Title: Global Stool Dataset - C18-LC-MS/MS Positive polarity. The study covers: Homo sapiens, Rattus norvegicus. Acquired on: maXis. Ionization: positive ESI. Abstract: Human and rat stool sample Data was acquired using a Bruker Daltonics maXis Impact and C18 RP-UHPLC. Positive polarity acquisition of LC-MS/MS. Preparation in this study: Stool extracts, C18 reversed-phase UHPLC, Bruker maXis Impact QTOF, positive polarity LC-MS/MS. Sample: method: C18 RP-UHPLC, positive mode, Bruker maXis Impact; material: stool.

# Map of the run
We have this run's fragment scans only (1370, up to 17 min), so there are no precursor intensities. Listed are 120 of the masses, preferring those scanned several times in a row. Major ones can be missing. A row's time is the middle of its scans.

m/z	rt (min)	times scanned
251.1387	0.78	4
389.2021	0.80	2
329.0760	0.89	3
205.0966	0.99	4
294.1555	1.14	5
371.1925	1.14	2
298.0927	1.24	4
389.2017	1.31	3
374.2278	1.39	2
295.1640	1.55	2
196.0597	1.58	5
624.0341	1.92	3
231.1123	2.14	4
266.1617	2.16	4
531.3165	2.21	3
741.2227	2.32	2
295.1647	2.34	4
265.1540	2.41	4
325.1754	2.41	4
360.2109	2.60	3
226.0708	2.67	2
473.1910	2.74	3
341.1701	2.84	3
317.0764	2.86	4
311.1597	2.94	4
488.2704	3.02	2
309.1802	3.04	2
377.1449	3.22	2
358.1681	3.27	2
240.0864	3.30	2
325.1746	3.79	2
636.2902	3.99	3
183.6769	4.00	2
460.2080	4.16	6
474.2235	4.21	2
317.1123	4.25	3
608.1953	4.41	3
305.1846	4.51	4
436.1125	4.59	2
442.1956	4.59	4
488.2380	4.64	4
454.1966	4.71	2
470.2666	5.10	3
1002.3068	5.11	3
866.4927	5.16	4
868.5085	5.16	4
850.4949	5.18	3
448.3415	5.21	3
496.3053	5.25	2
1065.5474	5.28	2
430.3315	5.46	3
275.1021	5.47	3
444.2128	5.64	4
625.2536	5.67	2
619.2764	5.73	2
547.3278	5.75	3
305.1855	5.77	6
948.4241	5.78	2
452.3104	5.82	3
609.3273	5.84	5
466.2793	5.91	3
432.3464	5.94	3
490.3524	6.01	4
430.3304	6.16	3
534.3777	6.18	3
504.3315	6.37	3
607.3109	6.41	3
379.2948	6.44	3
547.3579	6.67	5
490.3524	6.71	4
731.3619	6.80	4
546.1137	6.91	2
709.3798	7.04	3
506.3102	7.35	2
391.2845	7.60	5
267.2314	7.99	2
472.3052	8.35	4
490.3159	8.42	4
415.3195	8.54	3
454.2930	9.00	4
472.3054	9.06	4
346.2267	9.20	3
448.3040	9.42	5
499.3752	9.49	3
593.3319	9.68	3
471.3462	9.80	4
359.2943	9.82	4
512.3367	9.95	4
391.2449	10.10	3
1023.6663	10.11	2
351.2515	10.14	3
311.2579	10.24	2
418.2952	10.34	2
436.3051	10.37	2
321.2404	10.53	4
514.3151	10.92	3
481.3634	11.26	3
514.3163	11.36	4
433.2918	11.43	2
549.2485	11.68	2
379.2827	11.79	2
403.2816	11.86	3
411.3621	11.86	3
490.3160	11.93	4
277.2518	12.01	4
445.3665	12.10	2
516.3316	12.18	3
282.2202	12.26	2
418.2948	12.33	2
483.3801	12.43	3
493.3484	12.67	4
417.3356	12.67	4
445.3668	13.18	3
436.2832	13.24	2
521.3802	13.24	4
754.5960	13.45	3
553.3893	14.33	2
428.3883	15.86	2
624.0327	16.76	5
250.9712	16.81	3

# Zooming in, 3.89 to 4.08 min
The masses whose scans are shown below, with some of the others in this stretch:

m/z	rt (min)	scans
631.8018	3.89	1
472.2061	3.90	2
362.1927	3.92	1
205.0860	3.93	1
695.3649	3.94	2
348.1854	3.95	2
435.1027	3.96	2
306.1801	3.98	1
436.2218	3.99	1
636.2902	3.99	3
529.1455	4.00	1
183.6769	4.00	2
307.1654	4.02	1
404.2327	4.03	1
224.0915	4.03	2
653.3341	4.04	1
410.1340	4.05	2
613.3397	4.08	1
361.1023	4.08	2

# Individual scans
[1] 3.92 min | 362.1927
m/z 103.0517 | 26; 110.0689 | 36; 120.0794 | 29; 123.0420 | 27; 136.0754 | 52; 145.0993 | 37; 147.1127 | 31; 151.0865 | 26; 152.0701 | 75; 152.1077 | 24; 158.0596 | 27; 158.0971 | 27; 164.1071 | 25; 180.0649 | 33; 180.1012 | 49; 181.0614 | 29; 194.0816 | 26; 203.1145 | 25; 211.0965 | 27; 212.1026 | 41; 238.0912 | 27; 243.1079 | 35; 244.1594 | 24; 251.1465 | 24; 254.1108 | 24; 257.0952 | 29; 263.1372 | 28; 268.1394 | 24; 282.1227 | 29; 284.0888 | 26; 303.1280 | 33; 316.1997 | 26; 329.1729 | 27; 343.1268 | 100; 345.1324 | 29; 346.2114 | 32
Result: Best ion formula, uncertain: C18H29NNaO5+. This ion alone may not settle the call. (p = 0.81).
Peaks: m/z 212.1026 C11H16O4+•; m/z 211.0965 C11H15O4+; m/z 194.0816 C10H12NO3+; m/z 180.1012 C10H14NO2+; m/z 180.0649 C9H10NO3+; m/z 164.1071 C10H14NO+; m/z 158.0596 C10H8NO+; m/z 152.0701 C8H10NO2+; m/z 136.0754 C8H10NO+; m/z 123.0420 C5H8NaO2+; m/z 120.0794 C8H10N+

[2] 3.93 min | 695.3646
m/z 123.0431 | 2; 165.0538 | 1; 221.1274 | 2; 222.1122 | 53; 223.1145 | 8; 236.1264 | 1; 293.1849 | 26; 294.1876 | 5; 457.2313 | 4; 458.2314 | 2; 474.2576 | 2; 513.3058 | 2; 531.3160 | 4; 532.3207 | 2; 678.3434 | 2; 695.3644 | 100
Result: C37H51N4O9+; most likely C37H50N4O9 as [M+H]+. No structure assigned. (p = 0.99). Likely class: Phenols.
Peaks: m/z 695.3644 C37H51N4O9+ (precursor); m/z 531.3160 C28H43N4O6+; m/z 457.2313 C25H33N2O6+; m/z 293.1849 C16H25N2O3+; m/z 222.1122 C12H16NO3+; m/z 221.1274 C12H17N2O2+; m/z 123.0431 C7H7O2+
Possible structures for C37H50N4O9 [M+H]+ (probability): 0.19 NCCCN(CCCCN(CCCNC(=O)CCc1ccc(O)c(O)c1)C(=O)CCc1ccc(O)c(O)c1)C(=O)CCc1ccc(O)c(O)c1; 0.19 O=C(CCc1ccc(O)c(O)c1)NCCCNCCCCN(CCCNC(=O)CCc1ccc(O)c(O)c1)C(=O)CCc1ccc(O)c(O)c1 (in silico); 0.62 something else

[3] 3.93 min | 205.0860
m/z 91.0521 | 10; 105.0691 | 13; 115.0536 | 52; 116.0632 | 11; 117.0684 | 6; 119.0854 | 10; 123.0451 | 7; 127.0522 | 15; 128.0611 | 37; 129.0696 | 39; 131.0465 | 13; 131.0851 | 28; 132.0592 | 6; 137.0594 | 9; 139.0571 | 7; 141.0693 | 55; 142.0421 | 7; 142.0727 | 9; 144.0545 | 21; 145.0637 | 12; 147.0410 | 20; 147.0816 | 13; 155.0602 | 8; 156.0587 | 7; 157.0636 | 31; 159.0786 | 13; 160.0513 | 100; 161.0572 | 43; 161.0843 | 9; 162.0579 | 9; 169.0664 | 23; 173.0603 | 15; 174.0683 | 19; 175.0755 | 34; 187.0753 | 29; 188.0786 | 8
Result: Composition C12H13O3+; not identified further. (p = 1.00).
Peaks: m/z 187.0753 C12H11O2+ (loss of H2O); m/z 175.0755 C11H11O2+ (loss of CH2O); m/z 160.0513 C10H8O2+•; m/z 157.0636 C11H9O+ (loss of CH4O2); m/z 145.0637 C10H9O+ (loss of C2H4O2); m/z 141.0693 C11H9+ (loss of CH2O2 + H2O); m/z 137.0594 C8H9O2+ (loss of C4H4O); m/z 131.0851 C10H11+ (loss of C2H2O3); m/z 129.0696 C10H9+ (loss of C2H4O3); m/z 128.0611 C10H8+•; m/z 119.0854 C9H11+ (loss of C3H2O3); m/z 115.0536 C9H7+ (loss of C3H6O3); m/z 105.0691 C8H9+

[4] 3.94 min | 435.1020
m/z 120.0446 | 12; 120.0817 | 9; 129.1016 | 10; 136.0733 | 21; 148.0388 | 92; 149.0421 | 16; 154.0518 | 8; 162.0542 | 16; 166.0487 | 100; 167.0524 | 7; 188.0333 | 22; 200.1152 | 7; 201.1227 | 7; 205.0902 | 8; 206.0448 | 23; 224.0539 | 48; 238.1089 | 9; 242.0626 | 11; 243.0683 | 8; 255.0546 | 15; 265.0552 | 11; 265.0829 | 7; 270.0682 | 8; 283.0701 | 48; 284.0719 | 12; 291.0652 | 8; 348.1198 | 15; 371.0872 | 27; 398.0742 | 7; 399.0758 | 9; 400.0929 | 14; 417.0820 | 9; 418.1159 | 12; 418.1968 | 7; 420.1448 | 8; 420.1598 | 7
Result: Best ion formula, uncertain: C19H19N2O10+. (p = 0.78).
Peaks: m/z 371.0872 C18H15N2O7+ (loss of CH2O2 + H2O); m/z 291.0652 C18H11O4+; m/z 283.0701 C15H11N2O4+; m/z 265.0552 C9H13O9+; m/z 224.0539 C10H10NO5+; m/z 206.0448 C10H8NO4+; m/z 188.0333 C10H6NO3+; m/z 166.0487 C8H8NO3+; m/z 162.0542 C9H8NO2+; m/z 148.0388 C8H6NO2+; m/z 120.0446 C7H6NO+

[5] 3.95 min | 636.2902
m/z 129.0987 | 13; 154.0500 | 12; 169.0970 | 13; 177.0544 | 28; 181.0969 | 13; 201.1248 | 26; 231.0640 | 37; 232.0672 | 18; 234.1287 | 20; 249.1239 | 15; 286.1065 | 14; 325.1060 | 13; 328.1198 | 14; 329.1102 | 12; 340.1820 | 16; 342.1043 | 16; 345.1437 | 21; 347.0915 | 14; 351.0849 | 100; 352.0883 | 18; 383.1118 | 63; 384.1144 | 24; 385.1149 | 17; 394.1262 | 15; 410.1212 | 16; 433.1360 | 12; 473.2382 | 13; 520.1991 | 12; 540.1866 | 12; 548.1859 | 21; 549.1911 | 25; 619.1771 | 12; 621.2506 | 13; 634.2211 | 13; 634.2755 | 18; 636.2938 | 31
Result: By mass alone: 154.0500 C7H8NO3+.

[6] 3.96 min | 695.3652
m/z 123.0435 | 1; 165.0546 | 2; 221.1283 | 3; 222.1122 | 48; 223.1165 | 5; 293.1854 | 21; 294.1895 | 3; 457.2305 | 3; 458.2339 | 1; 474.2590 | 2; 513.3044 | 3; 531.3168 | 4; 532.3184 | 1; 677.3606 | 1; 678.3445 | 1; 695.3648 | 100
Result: C37H51N4O9+; most likely C37H50N4O9 as [M+H]+. No structure assigned. (p = 0.99). Likely class: Phenols.
Peaks: m/z 695.3648 C37H51N4O9+ (precursor); m/z 531.3168 C28H43N4O6+; m/z 474.2590 C25H36N3O6+; m/z 457.2305 C25H33N2O6+; m/z 293.1854 C16H25N2O3+; m/z 222.1122 C12H16NO3+; m/z 221.1283 C12H17N2O2+
Possible structures for C37H50N4O9 [M+H]+ (probability): 0.19 NCCCN(CCCCN(CCCNC(=O)CCc1ccc(O)c(O)c1)C(=O)CCc1ccc(O)c(O)c1)C(=O)CCc1ccc(O)c(O)c1; 0.19 O=C(CCc1ccc(O)c(O)c1)NCCCNCCCCN(CCCNC(=O)CCc1ccc(O)c(O)c1)C(=O)CCc1ccc(O)c(O)c1 (in silico); 0.62 something else

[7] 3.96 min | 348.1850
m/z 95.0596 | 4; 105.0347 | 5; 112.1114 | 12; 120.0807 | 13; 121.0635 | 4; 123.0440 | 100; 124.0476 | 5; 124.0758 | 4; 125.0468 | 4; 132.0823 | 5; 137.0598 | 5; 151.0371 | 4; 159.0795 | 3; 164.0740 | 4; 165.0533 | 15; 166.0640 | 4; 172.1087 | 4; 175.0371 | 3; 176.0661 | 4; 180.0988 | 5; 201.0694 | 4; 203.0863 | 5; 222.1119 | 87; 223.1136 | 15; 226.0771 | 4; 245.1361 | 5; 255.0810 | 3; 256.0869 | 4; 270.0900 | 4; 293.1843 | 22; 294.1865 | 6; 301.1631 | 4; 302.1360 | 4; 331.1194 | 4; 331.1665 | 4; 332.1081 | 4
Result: By mass alone: 137.0598 C8H9O2+, 123.0440 C7H7O2+, 120.0807 C8H10N+, 112.1114 C7H14N+.

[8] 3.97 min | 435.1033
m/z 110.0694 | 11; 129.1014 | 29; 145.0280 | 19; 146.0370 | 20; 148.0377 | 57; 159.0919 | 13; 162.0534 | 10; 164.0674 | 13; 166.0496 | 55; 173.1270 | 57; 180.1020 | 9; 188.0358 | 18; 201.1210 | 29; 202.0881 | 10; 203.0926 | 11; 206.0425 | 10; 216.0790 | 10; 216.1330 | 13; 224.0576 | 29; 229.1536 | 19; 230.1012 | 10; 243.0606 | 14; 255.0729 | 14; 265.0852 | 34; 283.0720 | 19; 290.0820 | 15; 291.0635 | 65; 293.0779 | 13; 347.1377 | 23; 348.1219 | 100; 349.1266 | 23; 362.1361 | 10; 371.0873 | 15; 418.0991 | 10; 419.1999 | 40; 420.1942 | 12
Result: Best ion formula, uncertain: C19H19N2O10+. A better scan would help confirm this.

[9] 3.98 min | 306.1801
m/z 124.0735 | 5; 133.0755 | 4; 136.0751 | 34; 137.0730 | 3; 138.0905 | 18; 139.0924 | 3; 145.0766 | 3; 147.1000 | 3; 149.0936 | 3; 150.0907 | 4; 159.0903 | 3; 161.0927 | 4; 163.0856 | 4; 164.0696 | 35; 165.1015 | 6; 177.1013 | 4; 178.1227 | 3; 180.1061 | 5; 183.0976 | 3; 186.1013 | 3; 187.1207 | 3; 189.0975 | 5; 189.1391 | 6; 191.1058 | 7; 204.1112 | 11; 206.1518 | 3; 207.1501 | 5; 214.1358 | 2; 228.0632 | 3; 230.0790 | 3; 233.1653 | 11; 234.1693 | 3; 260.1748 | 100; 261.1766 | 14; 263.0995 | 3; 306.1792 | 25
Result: C16H24N3O3+; most likely C16H23N3O3 as [M+H]+. No structure assigned. (p = 0.85).
Peaks: m/z 306.1792 C16H24N3O3+ (precursor); m/z 260.1748 C15H22N3O+ (loss of CH2O2); m/z 233.1653 C14H21N2O+ (loss of C2H3NO2); m/z 191.1058 C12H15O2+; m/z 177.1013 C10H13N2O+; m/z 165.1015 C9H13N2O+; m/z 164.0696 C9H10NO2+; m/z 163.0856 C9H11N2O+; m/z 138.0905 C8H12NO+; m/z 136.0751 C8H10NO+; m/z 133.0755 C8H9N2+

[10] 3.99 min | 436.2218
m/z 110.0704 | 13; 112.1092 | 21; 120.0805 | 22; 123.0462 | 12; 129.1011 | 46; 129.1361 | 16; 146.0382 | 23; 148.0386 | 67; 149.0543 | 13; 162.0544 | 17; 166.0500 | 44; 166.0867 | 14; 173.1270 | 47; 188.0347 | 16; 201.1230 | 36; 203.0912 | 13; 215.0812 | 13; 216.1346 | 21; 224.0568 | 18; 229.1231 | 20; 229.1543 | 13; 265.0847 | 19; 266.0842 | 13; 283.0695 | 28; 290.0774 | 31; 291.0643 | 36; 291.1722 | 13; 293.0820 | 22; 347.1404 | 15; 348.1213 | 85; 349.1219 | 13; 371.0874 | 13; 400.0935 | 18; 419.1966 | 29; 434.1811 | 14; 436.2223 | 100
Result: Best ion formula, uncertain: C25H30N3O4+. (p = 0.59).
Peaks: m/z 436.2223 C25H30N3O4+ (precursor); m/z 419.1966 C25H27N2O4+ (loss of NH3); m/z 348.1213 C21H18NO4+ (loss of C4H12N2); m/z 291.0643 C18H11O4+; m/z 283.0695 C15H11N2O4+; m/z 265.0847 C17H13O3+; m/z 229.1543 C11H21N2O3+; m/z 224.0568 C13H8N2O2+•; m/z 215.0812 C12H11N2O2+; m/z 201.1230 C9H17N2O3+; m/z 173.1270 C8H17N2O2+; m/z 166.0500 C8H8NO3+; m/z 162.0544 C9H8NO2+; m/z 149.0543 C4H9N2O4+; m/z 148.0386 C8H6NO2+; m/z 129.1011 C6H13N2O+; m/z 120.0805 C8H10N+; m/z 110.0704 C5H8N3+

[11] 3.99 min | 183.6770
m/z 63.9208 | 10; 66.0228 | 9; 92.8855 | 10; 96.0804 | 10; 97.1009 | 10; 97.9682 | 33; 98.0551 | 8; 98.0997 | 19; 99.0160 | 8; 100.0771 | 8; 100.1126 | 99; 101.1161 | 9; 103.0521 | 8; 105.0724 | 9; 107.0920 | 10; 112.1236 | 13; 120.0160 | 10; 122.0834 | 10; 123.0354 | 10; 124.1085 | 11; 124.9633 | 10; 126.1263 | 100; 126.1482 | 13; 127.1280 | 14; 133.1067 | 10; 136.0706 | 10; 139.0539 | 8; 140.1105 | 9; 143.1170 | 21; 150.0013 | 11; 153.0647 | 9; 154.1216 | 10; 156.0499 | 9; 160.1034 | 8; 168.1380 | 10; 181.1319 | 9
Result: No confident match or formula.

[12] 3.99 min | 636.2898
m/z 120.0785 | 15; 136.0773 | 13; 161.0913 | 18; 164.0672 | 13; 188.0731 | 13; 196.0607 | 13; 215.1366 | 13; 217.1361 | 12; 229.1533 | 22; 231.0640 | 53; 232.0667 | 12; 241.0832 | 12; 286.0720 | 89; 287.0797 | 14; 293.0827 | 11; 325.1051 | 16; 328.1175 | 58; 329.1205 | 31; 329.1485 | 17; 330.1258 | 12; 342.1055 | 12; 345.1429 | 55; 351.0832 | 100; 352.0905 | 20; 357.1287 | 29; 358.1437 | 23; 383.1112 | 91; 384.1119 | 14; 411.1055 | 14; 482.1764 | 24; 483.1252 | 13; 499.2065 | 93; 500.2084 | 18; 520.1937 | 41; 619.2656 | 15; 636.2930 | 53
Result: By mass alone: 161.0913 C6H13N2O3+. Ranked ion formulas (unconfirmed): C34H42N3O9+, score 0.15.

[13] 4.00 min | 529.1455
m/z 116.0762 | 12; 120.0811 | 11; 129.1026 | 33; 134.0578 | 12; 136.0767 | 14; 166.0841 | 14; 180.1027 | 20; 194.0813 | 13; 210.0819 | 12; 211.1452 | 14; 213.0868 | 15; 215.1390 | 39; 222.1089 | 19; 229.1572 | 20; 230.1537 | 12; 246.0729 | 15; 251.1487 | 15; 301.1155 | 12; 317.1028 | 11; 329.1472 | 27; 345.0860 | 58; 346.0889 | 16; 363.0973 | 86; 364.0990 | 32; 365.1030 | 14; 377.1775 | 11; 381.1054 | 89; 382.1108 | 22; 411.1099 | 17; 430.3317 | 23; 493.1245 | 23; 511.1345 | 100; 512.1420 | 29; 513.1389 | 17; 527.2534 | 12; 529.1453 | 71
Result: Neutral losses: H2O to 511.1345, 2 H2O to 493.1245. By mass alone: 129.1026 C6H13N2O+, 120.0811 C8H10N+. Ranked ion formulas (unconfirmed): C25H25N2O11+, score 0.18.

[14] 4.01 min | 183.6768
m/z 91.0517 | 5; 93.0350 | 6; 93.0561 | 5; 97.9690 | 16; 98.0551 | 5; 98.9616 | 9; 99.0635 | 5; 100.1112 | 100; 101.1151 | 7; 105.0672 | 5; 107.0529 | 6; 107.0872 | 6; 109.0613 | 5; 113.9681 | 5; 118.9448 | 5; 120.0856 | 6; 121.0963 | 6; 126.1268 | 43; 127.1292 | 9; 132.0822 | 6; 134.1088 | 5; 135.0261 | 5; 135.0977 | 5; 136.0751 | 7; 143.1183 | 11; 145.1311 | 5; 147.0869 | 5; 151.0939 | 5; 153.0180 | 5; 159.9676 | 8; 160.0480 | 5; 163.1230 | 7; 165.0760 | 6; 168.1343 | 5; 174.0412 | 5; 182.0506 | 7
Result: No confident match or formula.

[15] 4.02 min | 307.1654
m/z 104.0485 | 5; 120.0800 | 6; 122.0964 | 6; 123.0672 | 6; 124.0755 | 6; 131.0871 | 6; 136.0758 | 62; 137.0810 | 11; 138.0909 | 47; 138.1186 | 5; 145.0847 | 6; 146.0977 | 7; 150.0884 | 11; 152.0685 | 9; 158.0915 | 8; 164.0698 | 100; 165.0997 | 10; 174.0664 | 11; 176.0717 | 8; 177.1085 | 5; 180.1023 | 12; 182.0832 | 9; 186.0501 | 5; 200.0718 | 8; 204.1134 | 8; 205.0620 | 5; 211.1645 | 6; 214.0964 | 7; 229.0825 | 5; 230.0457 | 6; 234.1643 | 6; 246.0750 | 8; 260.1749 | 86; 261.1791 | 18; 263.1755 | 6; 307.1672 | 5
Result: Composition C16H23N2O4+; not identified further. A better scan would help confirm this. (p = 0.90).
Peaks: m/z 307.1672 C16H23N2O4+ (precursor); m/z 263.1755 C15H23N2O2+ (loss of CO2); m/z 180.1023 C10H14NO2+; m/z 174.0664 C11H10O2+•; m/z 164.0698 C9H10NO2+; m/z 145.0847 C7H13O3+; m/z 138.0909 C8H12NO+; m/z 136.0758 C8H10NO+; m/z 124.0755 C7H10NO+; m/z 122.0964 C8H12N+; m/z 120.0800 C8H10N+; m/z 104.0485 C7H6N+

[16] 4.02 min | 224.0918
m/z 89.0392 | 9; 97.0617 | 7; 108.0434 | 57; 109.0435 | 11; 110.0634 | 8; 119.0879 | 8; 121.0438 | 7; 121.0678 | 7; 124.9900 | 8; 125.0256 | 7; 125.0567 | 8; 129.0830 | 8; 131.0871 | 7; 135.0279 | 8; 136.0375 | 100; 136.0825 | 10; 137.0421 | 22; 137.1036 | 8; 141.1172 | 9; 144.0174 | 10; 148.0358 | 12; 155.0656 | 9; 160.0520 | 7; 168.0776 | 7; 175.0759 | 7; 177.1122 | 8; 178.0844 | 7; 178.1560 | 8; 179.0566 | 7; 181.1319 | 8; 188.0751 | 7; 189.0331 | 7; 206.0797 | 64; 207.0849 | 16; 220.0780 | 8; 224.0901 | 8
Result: Composition C11H14NO4+; not identified further. Much of the strong signal is not assigned to this ion.

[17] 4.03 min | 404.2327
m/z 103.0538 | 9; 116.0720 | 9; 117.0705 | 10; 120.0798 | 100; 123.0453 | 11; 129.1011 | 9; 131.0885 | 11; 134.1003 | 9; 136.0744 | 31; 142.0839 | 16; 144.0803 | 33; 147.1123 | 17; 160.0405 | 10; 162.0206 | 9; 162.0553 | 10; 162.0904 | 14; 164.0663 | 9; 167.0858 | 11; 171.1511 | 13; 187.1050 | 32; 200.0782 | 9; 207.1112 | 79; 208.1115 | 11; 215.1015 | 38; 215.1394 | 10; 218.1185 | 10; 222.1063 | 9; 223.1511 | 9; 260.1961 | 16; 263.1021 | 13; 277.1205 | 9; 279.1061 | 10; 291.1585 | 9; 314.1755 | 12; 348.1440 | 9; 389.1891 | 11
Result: Best ion formula, uncertain: C25H30N3O2+. (p = 0.59).
Peaks: m/z 314.1755 C22H22N2+•; m/z 277.1205 C19H17O2+; m/z 208.1115 C15H14N+; m/z 207.1112 C11H15N2O2+; m/z 167.0858 C13H11+; m/z 162.0904 C10H12NO+; m/z 162.0553 C9H8NO2+; m/z 147.1123 C6H15N2O2+; m/z 144.0803 C10H10N+; m/z 136.0744 C8H10NO+; m/z 129.1011 C6H13N2O+; m/z 120.0798 C8H10N+; m/z 103.0538 C8H7+

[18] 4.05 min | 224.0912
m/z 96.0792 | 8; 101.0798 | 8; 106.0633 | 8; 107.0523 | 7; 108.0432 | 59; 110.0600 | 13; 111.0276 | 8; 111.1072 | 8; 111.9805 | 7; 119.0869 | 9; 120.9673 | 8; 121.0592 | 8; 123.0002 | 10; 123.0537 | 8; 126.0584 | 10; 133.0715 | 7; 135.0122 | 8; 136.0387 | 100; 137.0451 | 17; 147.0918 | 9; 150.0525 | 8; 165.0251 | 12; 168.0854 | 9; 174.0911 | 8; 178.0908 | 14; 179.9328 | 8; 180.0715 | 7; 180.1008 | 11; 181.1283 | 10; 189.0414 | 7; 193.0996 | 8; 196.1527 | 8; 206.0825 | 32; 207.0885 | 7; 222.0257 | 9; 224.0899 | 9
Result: C11H14NO4+; most likely C11H13NO4 as [M+H]+. No structure assigned. (p = 0.82).
Peaks: m/z 224.0899 C11H14NO4+ (precursor); m/z 180.1008 C10H14NO2+ (loss of CO2); m/z 136.0387 C7H6NO2+ (loss of C4H8O2); m/z 110.0600 C6H8NO+; m/z 108.0432 C6H6NO+
Possible structures for C11H13NO4 [M+H]+ (probability): 0.15 5-(butanoylamino)-2-hydroxybenzoic acid, CCCC(=O)Nc1ccc(O)c(C(=O)O)c1; 0.85 something else

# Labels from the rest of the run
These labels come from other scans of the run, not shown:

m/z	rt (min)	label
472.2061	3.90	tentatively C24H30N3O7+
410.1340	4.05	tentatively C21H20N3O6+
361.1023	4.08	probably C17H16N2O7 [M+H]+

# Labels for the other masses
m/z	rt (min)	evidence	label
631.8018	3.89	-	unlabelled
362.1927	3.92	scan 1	tentatively C18H29NNaO5+
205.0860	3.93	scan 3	C12H13O3+
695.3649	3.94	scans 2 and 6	probably C37H50N4O9 [M+H]+
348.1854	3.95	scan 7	unlabelled
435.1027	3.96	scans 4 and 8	tentatively C19H19N2O10+
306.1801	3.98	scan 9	probably C16H23N3O3 [M+H]+
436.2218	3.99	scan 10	tentatively C25H30N3O4+
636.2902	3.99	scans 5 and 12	unlabelled
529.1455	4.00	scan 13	unlabelled
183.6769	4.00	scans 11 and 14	unlabelled
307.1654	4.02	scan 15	probably C16H23N2O4+
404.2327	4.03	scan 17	tentatively C25H30N3O2+
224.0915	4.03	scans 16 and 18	probably C11H13NO4 [M+H]+
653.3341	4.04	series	likely an ethoxylated polymer, in a series with steps of C2H4O
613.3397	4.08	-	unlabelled